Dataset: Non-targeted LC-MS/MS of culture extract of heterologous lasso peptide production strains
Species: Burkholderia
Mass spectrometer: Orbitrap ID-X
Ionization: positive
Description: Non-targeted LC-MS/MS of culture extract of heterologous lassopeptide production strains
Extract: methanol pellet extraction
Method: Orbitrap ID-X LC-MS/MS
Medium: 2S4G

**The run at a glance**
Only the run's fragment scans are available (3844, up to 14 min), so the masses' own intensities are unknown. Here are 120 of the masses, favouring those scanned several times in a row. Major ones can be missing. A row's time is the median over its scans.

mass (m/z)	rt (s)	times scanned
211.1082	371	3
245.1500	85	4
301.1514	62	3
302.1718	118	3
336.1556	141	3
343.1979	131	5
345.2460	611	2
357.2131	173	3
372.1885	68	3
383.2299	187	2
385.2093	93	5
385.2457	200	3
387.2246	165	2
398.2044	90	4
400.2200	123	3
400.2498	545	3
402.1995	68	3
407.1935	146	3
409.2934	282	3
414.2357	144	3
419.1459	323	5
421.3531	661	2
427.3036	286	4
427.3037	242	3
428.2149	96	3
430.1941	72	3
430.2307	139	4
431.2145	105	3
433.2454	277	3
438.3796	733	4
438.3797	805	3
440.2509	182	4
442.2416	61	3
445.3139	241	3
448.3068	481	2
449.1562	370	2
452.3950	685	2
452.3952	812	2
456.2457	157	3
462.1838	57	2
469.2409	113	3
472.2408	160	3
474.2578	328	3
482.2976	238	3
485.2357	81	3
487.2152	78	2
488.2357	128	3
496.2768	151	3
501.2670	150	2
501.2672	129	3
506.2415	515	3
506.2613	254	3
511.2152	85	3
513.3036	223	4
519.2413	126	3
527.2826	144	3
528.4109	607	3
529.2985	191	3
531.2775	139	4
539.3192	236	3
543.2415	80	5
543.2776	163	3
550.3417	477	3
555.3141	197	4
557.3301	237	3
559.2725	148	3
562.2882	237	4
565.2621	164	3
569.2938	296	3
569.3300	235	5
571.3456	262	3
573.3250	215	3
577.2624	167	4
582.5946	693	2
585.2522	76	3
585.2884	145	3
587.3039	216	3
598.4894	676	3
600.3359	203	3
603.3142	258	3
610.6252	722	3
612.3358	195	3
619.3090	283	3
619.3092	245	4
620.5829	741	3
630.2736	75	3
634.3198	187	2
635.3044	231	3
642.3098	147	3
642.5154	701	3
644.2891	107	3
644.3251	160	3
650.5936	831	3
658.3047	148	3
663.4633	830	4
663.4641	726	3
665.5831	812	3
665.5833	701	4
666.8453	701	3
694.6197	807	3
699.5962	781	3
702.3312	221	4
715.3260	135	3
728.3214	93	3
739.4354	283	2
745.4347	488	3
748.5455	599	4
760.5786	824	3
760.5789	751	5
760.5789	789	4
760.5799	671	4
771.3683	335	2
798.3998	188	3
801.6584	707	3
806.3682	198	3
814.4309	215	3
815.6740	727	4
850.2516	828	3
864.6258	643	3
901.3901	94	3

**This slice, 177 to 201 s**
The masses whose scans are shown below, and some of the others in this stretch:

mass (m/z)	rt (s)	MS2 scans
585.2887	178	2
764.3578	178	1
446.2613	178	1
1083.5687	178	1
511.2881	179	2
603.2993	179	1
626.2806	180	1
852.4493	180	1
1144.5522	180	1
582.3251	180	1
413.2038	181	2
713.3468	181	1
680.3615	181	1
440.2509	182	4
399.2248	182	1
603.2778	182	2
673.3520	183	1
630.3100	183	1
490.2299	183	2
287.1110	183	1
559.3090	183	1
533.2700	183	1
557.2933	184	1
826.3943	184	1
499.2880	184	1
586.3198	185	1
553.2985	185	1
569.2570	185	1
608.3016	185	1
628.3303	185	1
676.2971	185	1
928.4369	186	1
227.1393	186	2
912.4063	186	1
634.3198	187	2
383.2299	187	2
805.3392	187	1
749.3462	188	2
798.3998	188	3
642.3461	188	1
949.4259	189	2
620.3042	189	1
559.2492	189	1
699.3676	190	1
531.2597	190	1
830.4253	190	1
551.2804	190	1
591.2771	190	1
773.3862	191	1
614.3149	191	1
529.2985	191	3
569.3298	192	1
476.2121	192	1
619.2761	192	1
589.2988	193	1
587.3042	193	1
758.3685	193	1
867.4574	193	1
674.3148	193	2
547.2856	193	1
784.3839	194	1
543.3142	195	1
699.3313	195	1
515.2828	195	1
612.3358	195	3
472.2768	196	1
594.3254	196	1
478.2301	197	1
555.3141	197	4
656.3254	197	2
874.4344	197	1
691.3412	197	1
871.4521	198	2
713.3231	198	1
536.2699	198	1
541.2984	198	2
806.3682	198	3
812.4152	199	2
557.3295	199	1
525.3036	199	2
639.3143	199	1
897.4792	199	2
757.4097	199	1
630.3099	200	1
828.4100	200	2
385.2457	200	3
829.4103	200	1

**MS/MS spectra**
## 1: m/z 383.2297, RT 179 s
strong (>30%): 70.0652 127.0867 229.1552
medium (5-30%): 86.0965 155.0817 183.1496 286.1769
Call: Ion C18H31N4O5+, likely [M+H]+ of C18H30N4O5; structure open.
Candidates for C18H30N4O5 [M+H]+, with the chance of each: CC(C)CC(NC(=O)C1CCCN1C(=O)C1CCCN1C(=O)CN)C(=O)O (in silico): 0.10; CCC(C)C(NC(=O)C1CCCN1C(=O)C1CCCN1C(=O)CN)C(=O)O (in silico): 0.06; something else: 0.84

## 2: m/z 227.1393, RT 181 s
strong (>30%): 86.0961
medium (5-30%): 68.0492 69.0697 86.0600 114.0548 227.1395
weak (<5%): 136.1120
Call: Tentative: cyclo(L-Leu-L-4-Hyp) (C11H18N2O3, [M+H]+), CC(C)CC1NC(=O)C2CC(O)CN2C1=O, or a close isomer.

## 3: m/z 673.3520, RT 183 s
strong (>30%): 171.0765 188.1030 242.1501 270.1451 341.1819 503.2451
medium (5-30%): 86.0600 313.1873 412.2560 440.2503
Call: Ion C28H49N8O11+, likely [M+H]+ of C28H48N8O11; structure open.

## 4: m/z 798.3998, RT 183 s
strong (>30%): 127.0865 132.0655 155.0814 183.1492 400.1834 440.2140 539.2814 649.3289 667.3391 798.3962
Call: Tentative composition C34H56N9O13+.

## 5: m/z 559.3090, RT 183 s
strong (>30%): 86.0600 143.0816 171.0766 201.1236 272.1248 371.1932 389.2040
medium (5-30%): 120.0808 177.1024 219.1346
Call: Ion C24H43N6O9+, likely [M+H]+ of C24H42N6O9; structure open.

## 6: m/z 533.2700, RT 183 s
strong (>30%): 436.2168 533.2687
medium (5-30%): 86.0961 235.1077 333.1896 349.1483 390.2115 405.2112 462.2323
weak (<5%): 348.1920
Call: Ion C23H38N6NaO7+, likely [M+Na]+ of C23H38N6O7; structure open. Class: Polypeptides.

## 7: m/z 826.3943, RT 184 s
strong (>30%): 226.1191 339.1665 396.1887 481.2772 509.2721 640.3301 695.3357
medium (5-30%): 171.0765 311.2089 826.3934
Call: Low-mass fragments fit 171.0765 C7H11N2O3+.

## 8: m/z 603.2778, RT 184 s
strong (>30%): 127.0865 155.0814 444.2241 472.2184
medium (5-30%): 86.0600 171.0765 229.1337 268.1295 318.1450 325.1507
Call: Ion C28H39N6O9+, likely [M+H]+ of C28H38N6O9; structure open.
Candidates for C28H38N6O9 [M+H]+, with the chance of each: NCC(=O)N1CCCC1C(=O)N1CC(O)CC1C(=O)NCC(=O)NC(Cc1ccccc1)C(=O)N1CC(O)CC1C(=O)O (in silico): 0.17; NCC(=O)N1CCCC1C(=O)NC(Cc1ccc(O)cc1)C(=O)NCC(=O)N1CCCC1C(=O)N1CC(O)CC1C(=O)O: 0.03; something else: 0.80

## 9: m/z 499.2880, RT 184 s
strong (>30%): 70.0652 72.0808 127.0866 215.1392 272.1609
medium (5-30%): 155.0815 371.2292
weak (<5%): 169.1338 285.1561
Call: Ion C22H39N6O7+, likely [M+H]+ of C22H38N6O7; structure open.

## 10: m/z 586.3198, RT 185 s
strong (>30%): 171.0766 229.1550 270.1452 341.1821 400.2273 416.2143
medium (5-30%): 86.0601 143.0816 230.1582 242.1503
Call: Ion C25H44N7O9+, likely [M+H]+ of C25H43N7O9; structure open.

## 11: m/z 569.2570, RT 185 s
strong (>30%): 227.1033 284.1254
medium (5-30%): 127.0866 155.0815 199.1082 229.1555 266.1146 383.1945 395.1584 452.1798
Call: Low-mass fragments fit 155.0815 C7H11N2O2+, 127.0866 C6H11N2O+.

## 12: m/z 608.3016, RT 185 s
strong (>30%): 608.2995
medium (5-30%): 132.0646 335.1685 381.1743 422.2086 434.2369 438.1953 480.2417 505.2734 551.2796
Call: Elutes with scan 10, and the two masses fit one molecule, C25H43N7O9, as [M+H]+ there and [M+Na]+ here. So this ion is probably C25H43N7NaO9+.

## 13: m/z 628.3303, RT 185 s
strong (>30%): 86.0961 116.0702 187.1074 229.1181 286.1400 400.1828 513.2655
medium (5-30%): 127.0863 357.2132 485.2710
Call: Ion C27H46N7O10+, likely [M+H]+ of C27H45N7O10; structure open. A better scan would help confirm this.

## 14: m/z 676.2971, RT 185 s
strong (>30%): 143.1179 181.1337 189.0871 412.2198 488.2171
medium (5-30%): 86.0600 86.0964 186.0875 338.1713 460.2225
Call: Low-mass fragments fit 143.1179 C7H15N2O+, 86.0964 C5H12N+, 86.0600 C4H8NO+.

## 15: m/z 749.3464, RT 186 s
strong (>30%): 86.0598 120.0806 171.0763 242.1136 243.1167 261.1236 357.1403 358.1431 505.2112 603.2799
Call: Low-mass fragments fit 171.0763 C7H11N2O3+, 120.0806 C8H10N+, 86.0598 C4H8NO+.

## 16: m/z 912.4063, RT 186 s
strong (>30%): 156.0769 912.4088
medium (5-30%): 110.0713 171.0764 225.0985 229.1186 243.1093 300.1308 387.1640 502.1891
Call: Low-mass fragments fit 171.0764 C7H11N2O3+, 156.0769 C6H10N3O2+, 110.0713 C5H8N3+.

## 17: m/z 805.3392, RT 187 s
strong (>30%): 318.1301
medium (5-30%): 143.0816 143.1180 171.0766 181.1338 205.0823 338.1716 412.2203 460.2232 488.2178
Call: Low-mass fragments fit 171.0766 C7H11N2O3+, 143.1180 C7H15N2O+, 143.0816 C6H11N2O2+.

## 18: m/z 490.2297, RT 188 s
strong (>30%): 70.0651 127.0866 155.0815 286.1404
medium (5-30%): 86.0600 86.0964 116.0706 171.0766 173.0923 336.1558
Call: Ion C23H32N5O7+, likely [M+H]+ of C23H31N5O7; structure open.
Candidates for C23H31N5O7 [M+H]+, with the chance of each: NCC(=O)N1CCCC1C(=O)N1CC(O)CC1C(=O)NCC(=O)NC(Cc1ccccc1)C(=O)O (in silico): 0.21; something else: 0.79

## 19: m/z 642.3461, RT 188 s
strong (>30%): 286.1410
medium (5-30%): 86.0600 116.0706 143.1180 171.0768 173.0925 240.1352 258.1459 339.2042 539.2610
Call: Ion C28H48N7O10+, likely [M+H]+ of C28H47N7O10; structure open.

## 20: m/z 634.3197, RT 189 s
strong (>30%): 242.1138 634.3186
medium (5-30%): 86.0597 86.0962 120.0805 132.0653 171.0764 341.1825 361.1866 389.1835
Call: Ion C29H44N7O9+, likely [M+H]+ of C29H43N7O9; structure open. A better scan would help confirm this.
Candidates for C29H43N7O9 [M+H]+, with the chance of each: CC(NC(=O)CNC(=O)C(NC(=O)C(C)NC(=O)CNC(=O)C1CC(O)CN1C(=O)C(N)Cc1ccccc1)C(C)C)C(=O)O (in silico): 0.12; something else: 0.88

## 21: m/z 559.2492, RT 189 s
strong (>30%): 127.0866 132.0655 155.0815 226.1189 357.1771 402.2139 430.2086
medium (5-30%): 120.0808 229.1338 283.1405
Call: Ion C24H36N6NaO8+, likely [M+Na]+ of C24H36N6O8; structure open. Another ion of the same compound would help confirm this.

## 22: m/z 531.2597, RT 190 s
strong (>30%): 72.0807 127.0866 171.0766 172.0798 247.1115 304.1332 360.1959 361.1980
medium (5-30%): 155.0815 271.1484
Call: Low-mass fragments fit 171.0766 C7H11N2O3+, 155.0815 C7H11N2O2+, 127.0866 C6H11N2O+, 72.0807 C4H10N+.

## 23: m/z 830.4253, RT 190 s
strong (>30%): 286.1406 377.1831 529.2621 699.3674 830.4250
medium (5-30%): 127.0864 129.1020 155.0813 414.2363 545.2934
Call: Low-mass fragments fit 155.0813 C7H11N2O2+, 129.1020 C6H13N2O+, 127.0864 C6H11N2O+.

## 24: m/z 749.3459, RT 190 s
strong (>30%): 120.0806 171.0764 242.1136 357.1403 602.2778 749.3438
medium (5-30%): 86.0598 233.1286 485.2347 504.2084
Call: Low-mass fragments fit 171.0764 C7H11N2O3+, 120.0806 C8H10N+, 86.0598 C4H8NO+. Candidate ion formulas, none certain: C32H53N4O16+ 0.14.

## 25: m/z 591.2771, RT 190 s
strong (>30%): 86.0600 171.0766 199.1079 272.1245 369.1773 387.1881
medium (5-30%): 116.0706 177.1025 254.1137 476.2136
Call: Ion C27H39N6O9+, likely [M+H]+ of C27H38N6O9; structure open.

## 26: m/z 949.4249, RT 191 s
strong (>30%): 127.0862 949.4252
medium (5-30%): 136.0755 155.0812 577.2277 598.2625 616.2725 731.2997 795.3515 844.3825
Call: Low-mass fragments fit 136.0755 C8H10NO+.

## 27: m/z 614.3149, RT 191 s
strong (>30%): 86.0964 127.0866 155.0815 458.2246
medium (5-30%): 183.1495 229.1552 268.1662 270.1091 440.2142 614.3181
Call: Low-mass fragments fit 155.0815 C7H11N2O2+, 127.0866 C6H11N2O+, 86.0964 C5H12N+.

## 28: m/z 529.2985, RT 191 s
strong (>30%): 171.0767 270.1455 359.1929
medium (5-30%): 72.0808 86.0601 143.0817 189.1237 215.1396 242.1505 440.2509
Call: Ion C23H41N6O8+, likely [M+H]+ of C23H40N6O8; structure open.

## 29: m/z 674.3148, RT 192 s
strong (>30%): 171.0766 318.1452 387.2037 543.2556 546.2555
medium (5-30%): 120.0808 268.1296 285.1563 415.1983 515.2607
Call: Ion C31H44N7O10+, likely [M+H]+ of C31H43N7O10; structure open. Class: Polypeptides.

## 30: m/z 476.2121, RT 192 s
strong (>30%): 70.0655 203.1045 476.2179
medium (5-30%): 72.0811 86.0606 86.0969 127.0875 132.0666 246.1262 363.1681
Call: Low-mass fragments fit 86.0969 C5H12N+, 86.0606 C4H8NO+, 72.0811 C4H10N+, 70.0655 C4H8N+.

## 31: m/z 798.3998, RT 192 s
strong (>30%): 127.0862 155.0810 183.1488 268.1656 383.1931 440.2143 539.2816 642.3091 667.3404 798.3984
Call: Tentative composition C34H56N9O13+.

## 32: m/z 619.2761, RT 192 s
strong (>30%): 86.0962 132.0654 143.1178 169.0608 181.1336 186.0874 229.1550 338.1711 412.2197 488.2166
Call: Low-mass fragments fit 169.0608 C7H9N2O3+, 143.1178 C7H15N2O+, 132.0654 C5H10NO3+, 86.0962 C5H12N+. Candidate ion formulas, none certain: C25H43N6O10S+ 0.20.

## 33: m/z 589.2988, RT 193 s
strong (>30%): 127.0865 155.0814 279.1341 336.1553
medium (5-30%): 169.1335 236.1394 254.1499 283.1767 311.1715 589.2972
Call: Ion C28H41N6O8+, likely [M+H]+ of C28H40N6O8; structure open.

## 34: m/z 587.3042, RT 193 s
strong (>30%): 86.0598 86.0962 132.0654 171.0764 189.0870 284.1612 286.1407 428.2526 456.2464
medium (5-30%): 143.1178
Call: Tentative composition C25H43N6O10+.
Candidates for C25H42N6O10 [M+H]+, with the chance of each: CC(=O)NC(CCC(N)=O)C(=O)NC(CC(C)C)C(=O)NC(CC(=O)O)C(=O)NC(CC(C)C)C(=O)NCC(=O)O: 0.15; something else: 0.85

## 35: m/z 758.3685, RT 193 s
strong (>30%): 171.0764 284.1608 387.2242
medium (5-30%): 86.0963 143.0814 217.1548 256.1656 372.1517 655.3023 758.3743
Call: Low-mass fragments fit 171.0764 C7H11N2O3+, 143.0814 C6H11N2O2+, 86.0963 C5H12N+.

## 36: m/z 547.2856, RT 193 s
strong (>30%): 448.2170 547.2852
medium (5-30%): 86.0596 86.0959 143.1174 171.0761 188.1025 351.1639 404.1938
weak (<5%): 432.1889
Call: Ion C24H40N6NaO7+, likely [M+Na]+ of C24H40N6O7; structure open.

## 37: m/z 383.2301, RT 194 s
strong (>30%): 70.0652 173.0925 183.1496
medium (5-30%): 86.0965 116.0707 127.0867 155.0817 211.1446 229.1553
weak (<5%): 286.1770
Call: Ion C18H31N4O5+, likely [M+H]+ of C18H30N4O5; structure open.
Candidates for C18H30N4O5 [M+H]+, with the chance of each: CCC(C)C(NC(=O)C1CCCN1)C(=O)NCC(=O)N1CCCC1C(=O)O (in silico): 0.07; CC(C)CC(NC(=O)C1CCCN1)C(=O)NCC(=O)N1CCCC1C(=O)O (in silico): 0.06; something else: 0.87

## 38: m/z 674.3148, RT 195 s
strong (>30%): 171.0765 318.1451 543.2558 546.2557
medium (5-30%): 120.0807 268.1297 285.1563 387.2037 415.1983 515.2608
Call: Ion C31H44N7O10+, likely [M+H]+ of C31H43N7O10; structure open. Class: Polypeptides.

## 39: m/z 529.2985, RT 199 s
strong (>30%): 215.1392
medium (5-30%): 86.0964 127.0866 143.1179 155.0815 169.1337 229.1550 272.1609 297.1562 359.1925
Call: Ion C23H41N6O8+, likely [M+H]+ of C23H40N6O8; structure open. Class: Polypeptides.

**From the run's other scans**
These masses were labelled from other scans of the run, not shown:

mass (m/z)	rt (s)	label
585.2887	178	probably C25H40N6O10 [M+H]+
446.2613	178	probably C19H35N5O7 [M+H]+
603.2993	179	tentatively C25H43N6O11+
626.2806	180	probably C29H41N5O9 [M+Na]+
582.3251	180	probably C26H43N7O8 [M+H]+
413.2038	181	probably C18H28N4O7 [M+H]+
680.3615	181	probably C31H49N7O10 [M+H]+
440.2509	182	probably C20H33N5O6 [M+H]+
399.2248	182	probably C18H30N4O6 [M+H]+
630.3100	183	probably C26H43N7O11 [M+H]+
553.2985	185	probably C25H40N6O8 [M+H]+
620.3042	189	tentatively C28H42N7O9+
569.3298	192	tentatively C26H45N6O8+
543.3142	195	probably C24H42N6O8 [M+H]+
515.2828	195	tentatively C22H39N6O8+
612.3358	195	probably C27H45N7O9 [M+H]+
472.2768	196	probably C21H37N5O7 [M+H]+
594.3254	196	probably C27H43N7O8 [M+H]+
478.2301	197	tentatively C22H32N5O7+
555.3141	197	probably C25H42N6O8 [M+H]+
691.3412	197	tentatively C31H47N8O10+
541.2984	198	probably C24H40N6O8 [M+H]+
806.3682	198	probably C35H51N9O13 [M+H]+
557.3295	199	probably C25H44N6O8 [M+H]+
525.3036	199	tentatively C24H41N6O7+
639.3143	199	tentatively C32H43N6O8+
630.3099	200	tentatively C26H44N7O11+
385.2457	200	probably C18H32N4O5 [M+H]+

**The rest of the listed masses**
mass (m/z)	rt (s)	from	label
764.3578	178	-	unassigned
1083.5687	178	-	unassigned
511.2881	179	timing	probably [M+H]+ of the molecule that gives 533.2700 (C23H38N6O7)
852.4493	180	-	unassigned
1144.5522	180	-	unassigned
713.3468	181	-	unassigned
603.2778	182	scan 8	probably C28H38N6O9 [M+H]+
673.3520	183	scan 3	probably C28H48N8O11 [M+H]+
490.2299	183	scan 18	probably C23H31N5O7 [M+H]+
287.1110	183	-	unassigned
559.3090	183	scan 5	probably C24H42N6O9 [M+H]+
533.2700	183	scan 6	probably C23H38N6O7 [M+Na]+
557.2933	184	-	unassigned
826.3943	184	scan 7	unassigned
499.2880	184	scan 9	probably C22H38N6O7 [M+H]+
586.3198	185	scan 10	probably C25H43N7O9 [M+H]+
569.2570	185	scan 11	unassigned
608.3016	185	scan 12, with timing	probably [M+Na]+ of the molecule that gives 586.3198 (C25H43N7O9)
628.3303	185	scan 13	probably C27H45N7O10 [M+H]+
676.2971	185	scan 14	unassigned
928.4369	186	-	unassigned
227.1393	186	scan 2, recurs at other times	tentatively cyclo(L-Leu-L-4-Hyp) or an isomer, C11H18N2O3 [M+H]+ (perhaps background, or a peak's tail)
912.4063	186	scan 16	unassigned
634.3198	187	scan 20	probably C29H43N7O9 [M+H]+
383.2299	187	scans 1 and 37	probably C18H30N4O5 [M+H]+
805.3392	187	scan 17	unassigned
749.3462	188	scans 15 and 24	unassigned
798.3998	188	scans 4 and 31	tentatively C34H56N9O13+
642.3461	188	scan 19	probably C28H47N7O10 [M+H]+
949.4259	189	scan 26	unassigned
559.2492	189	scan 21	probably C24H36N6O8 [M+Na]+
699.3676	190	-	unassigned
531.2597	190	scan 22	unassigned
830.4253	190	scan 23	unassigned
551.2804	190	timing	probably [M+Na]+ of the molecule that gives 529.2985 (C23H40N6O8)
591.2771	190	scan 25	probably C27H38N6O9 [M+H]+
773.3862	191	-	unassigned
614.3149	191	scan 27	unassigned
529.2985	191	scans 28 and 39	probably C23H40N6O8 [M+H]+
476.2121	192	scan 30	unassigned
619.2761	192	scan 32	unassigned
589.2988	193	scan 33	probably C28H40N6O8 [M+H]+
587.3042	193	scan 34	tentatively C25H43N6O10+
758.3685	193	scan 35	unassigned
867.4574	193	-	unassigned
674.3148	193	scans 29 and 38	probably C31H43N7O10 [M+H]+
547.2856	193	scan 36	probably C24H40N6O7 [M+Na]+
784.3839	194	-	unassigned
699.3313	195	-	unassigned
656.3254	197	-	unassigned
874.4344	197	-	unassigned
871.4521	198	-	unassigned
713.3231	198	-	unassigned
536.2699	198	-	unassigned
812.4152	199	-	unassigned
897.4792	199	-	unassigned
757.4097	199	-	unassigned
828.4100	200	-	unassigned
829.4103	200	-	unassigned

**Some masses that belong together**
- At 183 s, 2 masses probably come from one molecule, C23H38N6O7: 533.2700 [M+Na]+ and 511.2881 [M+H]+.
- At 185 s, 2 masses probably come from one molecule, C25H43N7O9: 586.3198 [M+H]+ and 608.3016 [M+Na]+.
- At 191 s, 2 masses probably come from one molecule, C23H40N6O8: 529.2985 [M+H]+ and 551.2804 [M+Na]+.